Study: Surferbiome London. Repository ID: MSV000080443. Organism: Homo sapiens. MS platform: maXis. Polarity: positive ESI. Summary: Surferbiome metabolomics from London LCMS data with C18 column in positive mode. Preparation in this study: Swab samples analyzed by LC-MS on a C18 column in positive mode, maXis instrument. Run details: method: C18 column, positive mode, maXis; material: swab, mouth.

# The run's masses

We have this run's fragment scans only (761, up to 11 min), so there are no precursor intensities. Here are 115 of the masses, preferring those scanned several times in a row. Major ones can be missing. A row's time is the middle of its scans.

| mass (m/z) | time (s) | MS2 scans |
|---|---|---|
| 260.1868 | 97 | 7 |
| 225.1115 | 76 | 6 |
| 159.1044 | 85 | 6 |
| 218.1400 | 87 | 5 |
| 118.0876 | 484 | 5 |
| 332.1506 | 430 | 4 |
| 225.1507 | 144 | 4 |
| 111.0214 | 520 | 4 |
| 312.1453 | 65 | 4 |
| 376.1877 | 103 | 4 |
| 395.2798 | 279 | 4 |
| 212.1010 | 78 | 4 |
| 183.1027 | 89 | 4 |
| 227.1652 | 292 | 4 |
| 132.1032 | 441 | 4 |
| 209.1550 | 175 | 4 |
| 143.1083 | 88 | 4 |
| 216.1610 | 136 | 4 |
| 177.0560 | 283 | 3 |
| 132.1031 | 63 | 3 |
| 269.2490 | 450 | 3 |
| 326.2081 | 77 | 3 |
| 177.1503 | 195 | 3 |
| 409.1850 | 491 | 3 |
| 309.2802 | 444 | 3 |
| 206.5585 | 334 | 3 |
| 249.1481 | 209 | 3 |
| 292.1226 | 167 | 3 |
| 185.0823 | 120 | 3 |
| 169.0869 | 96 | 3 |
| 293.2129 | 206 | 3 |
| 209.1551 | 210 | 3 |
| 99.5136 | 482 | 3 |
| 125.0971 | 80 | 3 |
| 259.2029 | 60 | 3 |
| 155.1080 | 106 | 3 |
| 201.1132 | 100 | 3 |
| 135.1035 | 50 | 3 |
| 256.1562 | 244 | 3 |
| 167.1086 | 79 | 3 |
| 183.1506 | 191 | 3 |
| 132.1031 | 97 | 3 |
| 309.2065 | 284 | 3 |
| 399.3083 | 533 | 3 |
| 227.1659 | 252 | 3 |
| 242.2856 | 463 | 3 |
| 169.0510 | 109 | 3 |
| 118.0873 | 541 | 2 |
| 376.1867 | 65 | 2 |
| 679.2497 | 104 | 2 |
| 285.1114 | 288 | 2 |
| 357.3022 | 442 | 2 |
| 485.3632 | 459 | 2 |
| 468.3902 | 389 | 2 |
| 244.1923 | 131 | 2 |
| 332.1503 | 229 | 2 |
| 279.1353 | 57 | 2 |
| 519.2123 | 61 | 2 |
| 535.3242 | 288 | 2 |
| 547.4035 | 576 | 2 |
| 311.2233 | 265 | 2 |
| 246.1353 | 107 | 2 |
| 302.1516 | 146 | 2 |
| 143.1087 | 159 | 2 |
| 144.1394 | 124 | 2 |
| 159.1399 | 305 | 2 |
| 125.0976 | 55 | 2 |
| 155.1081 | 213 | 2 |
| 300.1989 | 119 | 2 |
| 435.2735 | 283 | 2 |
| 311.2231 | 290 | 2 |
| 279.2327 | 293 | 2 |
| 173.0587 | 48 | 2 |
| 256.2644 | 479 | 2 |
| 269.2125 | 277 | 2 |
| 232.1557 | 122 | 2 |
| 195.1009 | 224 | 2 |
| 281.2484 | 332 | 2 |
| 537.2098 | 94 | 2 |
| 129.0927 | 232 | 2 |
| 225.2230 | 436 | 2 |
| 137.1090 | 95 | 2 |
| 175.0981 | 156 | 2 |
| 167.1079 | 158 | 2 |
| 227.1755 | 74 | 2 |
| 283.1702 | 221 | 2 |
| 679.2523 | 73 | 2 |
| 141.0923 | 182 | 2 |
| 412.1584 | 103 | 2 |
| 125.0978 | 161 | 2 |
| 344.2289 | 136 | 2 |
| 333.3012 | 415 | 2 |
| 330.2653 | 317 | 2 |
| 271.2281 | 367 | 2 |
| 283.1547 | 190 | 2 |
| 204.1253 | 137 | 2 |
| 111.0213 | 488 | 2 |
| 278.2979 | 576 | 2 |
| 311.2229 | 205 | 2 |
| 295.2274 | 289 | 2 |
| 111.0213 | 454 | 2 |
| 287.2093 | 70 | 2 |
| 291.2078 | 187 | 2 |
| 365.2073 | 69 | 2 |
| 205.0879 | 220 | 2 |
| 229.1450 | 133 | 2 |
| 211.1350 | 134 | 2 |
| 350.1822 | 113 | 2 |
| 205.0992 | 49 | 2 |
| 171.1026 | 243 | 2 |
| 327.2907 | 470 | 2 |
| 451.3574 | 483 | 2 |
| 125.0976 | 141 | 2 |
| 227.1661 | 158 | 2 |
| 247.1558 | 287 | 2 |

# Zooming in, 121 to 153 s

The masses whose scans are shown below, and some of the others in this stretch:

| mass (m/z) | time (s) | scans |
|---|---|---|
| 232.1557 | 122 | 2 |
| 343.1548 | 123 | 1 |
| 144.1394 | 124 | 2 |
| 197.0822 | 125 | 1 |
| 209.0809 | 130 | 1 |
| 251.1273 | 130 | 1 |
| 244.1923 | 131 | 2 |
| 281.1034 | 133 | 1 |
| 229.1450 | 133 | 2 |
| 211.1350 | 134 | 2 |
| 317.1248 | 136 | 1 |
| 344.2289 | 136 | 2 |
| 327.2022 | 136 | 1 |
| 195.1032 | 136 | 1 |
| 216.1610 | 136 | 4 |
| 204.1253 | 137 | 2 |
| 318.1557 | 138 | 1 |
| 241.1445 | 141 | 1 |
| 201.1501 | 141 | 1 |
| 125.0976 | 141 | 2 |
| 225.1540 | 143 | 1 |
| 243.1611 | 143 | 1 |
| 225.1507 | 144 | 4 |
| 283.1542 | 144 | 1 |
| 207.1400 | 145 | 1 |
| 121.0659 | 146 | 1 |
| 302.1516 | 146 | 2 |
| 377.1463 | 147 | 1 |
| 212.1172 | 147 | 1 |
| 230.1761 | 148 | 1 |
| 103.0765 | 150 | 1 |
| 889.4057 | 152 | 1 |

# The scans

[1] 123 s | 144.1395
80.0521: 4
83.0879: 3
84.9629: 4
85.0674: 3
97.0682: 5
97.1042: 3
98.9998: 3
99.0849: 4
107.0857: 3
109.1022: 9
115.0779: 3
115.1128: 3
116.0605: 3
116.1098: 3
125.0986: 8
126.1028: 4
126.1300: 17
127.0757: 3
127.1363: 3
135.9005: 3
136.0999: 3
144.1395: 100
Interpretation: Neutral losses: H2O + NH3 to 109.1022.

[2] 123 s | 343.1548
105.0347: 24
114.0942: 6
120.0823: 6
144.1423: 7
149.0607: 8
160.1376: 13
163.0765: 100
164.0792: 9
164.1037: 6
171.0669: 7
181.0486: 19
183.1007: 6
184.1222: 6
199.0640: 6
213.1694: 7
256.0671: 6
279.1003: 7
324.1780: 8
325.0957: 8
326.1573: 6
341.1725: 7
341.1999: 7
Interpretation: The ion is C20H23O5+.

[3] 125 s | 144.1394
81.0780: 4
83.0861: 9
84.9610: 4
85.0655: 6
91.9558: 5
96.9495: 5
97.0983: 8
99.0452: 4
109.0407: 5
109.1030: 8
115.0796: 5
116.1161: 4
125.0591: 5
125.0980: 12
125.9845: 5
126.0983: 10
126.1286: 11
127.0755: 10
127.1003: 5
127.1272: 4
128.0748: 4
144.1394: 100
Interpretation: Neutral losses: H2O to 126.1286, C3H9N to 85.0655. Low-mass fragments fit 83.0861 C6H11+.

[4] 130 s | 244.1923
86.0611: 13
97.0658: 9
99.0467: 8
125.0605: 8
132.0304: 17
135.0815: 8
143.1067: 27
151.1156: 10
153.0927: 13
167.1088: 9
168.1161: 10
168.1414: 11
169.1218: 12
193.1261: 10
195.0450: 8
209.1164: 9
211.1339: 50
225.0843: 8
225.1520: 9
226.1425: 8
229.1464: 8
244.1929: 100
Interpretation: Low-mass fragments fit 143.1067 C8H15O2+.

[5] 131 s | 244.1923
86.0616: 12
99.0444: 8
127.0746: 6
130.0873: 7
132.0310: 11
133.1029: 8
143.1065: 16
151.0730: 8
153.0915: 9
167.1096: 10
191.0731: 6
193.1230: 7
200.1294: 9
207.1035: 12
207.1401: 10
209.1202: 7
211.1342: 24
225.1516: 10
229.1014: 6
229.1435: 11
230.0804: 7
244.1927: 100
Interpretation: Low-mass fragments fit 143.1065 C8H15O2+, 99.0444 C5H7O2+.

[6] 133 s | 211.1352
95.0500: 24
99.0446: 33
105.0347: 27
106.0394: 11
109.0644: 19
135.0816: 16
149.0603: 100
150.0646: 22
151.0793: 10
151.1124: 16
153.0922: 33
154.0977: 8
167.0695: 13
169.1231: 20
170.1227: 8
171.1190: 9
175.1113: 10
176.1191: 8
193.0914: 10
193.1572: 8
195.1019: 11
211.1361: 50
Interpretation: Neutral losses: C2H2O to 169.1231, C2H4O2 to 151.1124. Low-mass fragments fit 99.0446 C5H7O2+.

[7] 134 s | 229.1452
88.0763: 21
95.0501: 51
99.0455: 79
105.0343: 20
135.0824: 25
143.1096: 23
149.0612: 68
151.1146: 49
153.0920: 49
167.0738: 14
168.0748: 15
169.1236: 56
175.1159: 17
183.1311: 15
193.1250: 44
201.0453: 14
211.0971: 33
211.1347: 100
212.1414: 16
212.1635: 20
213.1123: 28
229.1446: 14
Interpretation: Neutral losses: C2H4O2 to 169.1236. The ion is C12H21O4+. A better scan would help confirm this.

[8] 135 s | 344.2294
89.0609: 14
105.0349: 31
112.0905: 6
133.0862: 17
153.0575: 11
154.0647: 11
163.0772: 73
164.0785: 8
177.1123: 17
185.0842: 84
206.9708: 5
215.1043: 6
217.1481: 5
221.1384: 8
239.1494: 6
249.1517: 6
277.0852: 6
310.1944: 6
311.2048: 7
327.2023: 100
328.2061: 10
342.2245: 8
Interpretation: Neutral losses: NH3 to 327.2023. Best ion formula, uncertain: C14H34NO8+. A better scan would help confirm this.

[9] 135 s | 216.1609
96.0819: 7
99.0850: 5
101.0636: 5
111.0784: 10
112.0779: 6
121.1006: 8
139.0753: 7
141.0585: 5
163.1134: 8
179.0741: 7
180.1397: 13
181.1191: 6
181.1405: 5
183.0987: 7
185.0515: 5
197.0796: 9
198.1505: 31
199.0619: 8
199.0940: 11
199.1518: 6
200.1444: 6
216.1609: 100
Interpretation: Neutral losses: H2O to 198.1505, 2 H2O to 180.1397.

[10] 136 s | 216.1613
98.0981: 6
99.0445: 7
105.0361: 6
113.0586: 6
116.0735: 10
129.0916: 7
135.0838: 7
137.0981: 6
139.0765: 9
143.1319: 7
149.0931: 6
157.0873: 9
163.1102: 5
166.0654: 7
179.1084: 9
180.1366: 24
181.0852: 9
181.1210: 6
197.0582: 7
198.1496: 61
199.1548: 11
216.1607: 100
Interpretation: Neutral losses: H2O to 198.1496, C3H9N to 157.0873. Low-mass fragments fit 99.0445 C5H7O2+.

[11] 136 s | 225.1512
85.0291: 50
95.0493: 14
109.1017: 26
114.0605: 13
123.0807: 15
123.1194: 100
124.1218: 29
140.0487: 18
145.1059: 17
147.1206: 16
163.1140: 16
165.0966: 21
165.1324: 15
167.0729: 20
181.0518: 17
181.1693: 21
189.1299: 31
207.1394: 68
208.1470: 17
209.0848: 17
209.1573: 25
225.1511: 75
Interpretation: Neutral losses: H2O to 207.1394, 2 H2O to 189.1299. Low-mass fragments fit 85.0291 C4H5O2+.

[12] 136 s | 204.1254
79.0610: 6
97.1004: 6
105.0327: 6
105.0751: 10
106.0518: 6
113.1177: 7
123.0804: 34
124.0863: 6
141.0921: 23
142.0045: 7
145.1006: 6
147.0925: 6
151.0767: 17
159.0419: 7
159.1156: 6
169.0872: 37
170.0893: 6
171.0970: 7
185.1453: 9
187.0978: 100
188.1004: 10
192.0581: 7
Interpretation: Neutral losses: NH3 to 187.0978, H2O + NH3 to 169.0872. Low-mass fragments fit 159.1156 C12H15+, 145.1006 C11H13+, 97.1004 C7H13+.

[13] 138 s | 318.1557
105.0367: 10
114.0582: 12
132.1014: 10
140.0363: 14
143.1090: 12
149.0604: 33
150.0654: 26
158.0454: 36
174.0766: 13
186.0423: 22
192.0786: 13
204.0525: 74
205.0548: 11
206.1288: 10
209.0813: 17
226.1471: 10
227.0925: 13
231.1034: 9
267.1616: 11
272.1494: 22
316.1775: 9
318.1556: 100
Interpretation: Neutral losses: CH2O2 to 272.1494.

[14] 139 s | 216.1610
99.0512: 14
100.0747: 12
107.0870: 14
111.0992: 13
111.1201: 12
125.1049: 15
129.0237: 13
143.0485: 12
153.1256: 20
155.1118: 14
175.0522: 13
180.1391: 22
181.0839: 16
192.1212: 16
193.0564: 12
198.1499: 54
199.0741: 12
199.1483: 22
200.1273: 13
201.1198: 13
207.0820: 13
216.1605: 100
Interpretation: Neutral losses: H2O to 198.1499, 2 H2O to 180.1391.

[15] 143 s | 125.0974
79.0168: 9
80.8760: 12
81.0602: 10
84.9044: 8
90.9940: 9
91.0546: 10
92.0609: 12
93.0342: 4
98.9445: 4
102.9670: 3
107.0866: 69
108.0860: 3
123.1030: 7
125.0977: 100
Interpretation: Neutral losses: H2O to 107.0866.

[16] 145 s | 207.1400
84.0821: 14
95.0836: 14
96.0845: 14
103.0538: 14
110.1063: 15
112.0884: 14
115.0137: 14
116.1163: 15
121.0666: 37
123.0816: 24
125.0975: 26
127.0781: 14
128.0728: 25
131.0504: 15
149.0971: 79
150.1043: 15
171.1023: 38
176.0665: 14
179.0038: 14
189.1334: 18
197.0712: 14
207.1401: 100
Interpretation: Not annotated.

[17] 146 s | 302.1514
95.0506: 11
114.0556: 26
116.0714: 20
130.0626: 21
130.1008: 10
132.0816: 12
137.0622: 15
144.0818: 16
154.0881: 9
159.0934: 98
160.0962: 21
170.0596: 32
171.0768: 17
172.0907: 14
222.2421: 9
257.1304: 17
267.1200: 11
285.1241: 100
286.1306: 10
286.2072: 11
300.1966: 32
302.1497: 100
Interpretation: Neutral losses: NH3 to 285.1241. Best ion formula, uncertain: C16H20N3O3+.

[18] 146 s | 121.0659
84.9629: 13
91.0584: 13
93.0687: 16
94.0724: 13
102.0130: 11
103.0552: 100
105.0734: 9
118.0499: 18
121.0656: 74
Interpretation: Neutral losses: H2O to 103.0552.

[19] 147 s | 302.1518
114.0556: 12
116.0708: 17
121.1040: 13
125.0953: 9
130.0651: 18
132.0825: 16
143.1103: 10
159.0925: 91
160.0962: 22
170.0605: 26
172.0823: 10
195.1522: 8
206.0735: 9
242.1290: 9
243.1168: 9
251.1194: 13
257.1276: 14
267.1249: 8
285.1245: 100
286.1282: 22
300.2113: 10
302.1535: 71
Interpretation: Neutral losses: NH3 to 285.1245. Low-mass fragments fit 130.0651 C9H8N+, 116.0708 C5H10NO2+. Tentative formulas, best first: C14H25NO4P+, score 0.73.

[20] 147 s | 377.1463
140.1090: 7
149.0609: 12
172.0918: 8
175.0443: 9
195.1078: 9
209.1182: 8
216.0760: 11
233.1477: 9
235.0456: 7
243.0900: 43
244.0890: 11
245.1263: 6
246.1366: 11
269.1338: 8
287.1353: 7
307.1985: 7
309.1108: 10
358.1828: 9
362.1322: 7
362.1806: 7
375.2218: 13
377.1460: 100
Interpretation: Best ion formula, uncertain: C17H21N4O6+.

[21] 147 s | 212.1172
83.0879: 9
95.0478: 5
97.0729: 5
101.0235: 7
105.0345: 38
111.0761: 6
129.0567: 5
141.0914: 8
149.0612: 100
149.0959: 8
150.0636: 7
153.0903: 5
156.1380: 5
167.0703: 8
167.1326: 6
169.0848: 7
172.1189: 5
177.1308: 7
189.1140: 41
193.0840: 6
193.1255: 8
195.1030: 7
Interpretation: Low-mass fragments fit 149.0959 C10H13O+, 141.0914 C8H13O2+.

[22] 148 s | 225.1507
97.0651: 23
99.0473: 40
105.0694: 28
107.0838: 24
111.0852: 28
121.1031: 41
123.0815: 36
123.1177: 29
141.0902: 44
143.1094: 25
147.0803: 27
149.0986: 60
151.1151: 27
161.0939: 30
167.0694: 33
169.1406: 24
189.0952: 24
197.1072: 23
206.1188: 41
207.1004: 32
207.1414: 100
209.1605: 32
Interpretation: Low-mass fragments fit 97.0651 C6H9O+.

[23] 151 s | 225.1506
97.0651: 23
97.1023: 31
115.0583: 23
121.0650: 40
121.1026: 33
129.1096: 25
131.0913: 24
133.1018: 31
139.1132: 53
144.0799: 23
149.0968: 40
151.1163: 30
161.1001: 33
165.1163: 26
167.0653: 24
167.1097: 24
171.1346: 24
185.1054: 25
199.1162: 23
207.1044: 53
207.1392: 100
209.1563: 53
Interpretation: Neutral losses: H2O to 207.1392. Low-mass fragments fit 121.0650 C8H9O+, 97.0651 C6H9O+.

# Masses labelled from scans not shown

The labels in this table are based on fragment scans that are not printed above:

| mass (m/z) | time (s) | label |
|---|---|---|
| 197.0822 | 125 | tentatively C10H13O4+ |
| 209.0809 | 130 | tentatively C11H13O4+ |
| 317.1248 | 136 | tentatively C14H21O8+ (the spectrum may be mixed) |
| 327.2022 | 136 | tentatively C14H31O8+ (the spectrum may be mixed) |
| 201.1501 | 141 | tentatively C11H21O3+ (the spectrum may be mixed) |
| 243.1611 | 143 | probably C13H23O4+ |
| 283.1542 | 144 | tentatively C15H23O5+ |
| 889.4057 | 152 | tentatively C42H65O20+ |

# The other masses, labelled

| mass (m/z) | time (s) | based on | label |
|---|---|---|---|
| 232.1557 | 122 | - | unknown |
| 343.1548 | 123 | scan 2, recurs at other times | probably C20H23O5+ (perhaps background, or a peak's tail) |
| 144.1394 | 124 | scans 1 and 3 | unknown |
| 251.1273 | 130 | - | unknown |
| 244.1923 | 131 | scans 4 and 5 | unknown |
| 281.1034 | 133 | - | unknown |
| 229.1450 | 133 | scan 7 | probably C12H21O4+ |
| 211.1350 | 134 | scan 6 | unknown |
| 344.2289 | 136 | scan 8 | tentatively C14H34NO8+ |
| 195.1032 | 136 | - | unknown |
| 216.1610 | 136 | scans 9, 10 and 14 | unknown |
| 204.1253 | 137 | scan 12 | unknown |
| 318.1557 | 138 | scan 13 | unknown |
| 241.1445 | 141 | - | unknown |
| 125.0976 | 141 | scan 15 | unknown |
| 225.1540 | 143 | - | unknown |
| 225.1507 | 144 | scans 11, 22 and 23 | unknown |
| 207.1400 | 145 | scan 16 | unknown |
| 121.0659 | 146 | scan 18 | unknown |
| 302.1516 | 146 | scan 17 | tentatively C16H20N3O3+ |
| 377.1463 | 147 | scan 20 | tentatively C17H21N4O6+ |
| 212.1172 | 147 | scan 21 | unknown |
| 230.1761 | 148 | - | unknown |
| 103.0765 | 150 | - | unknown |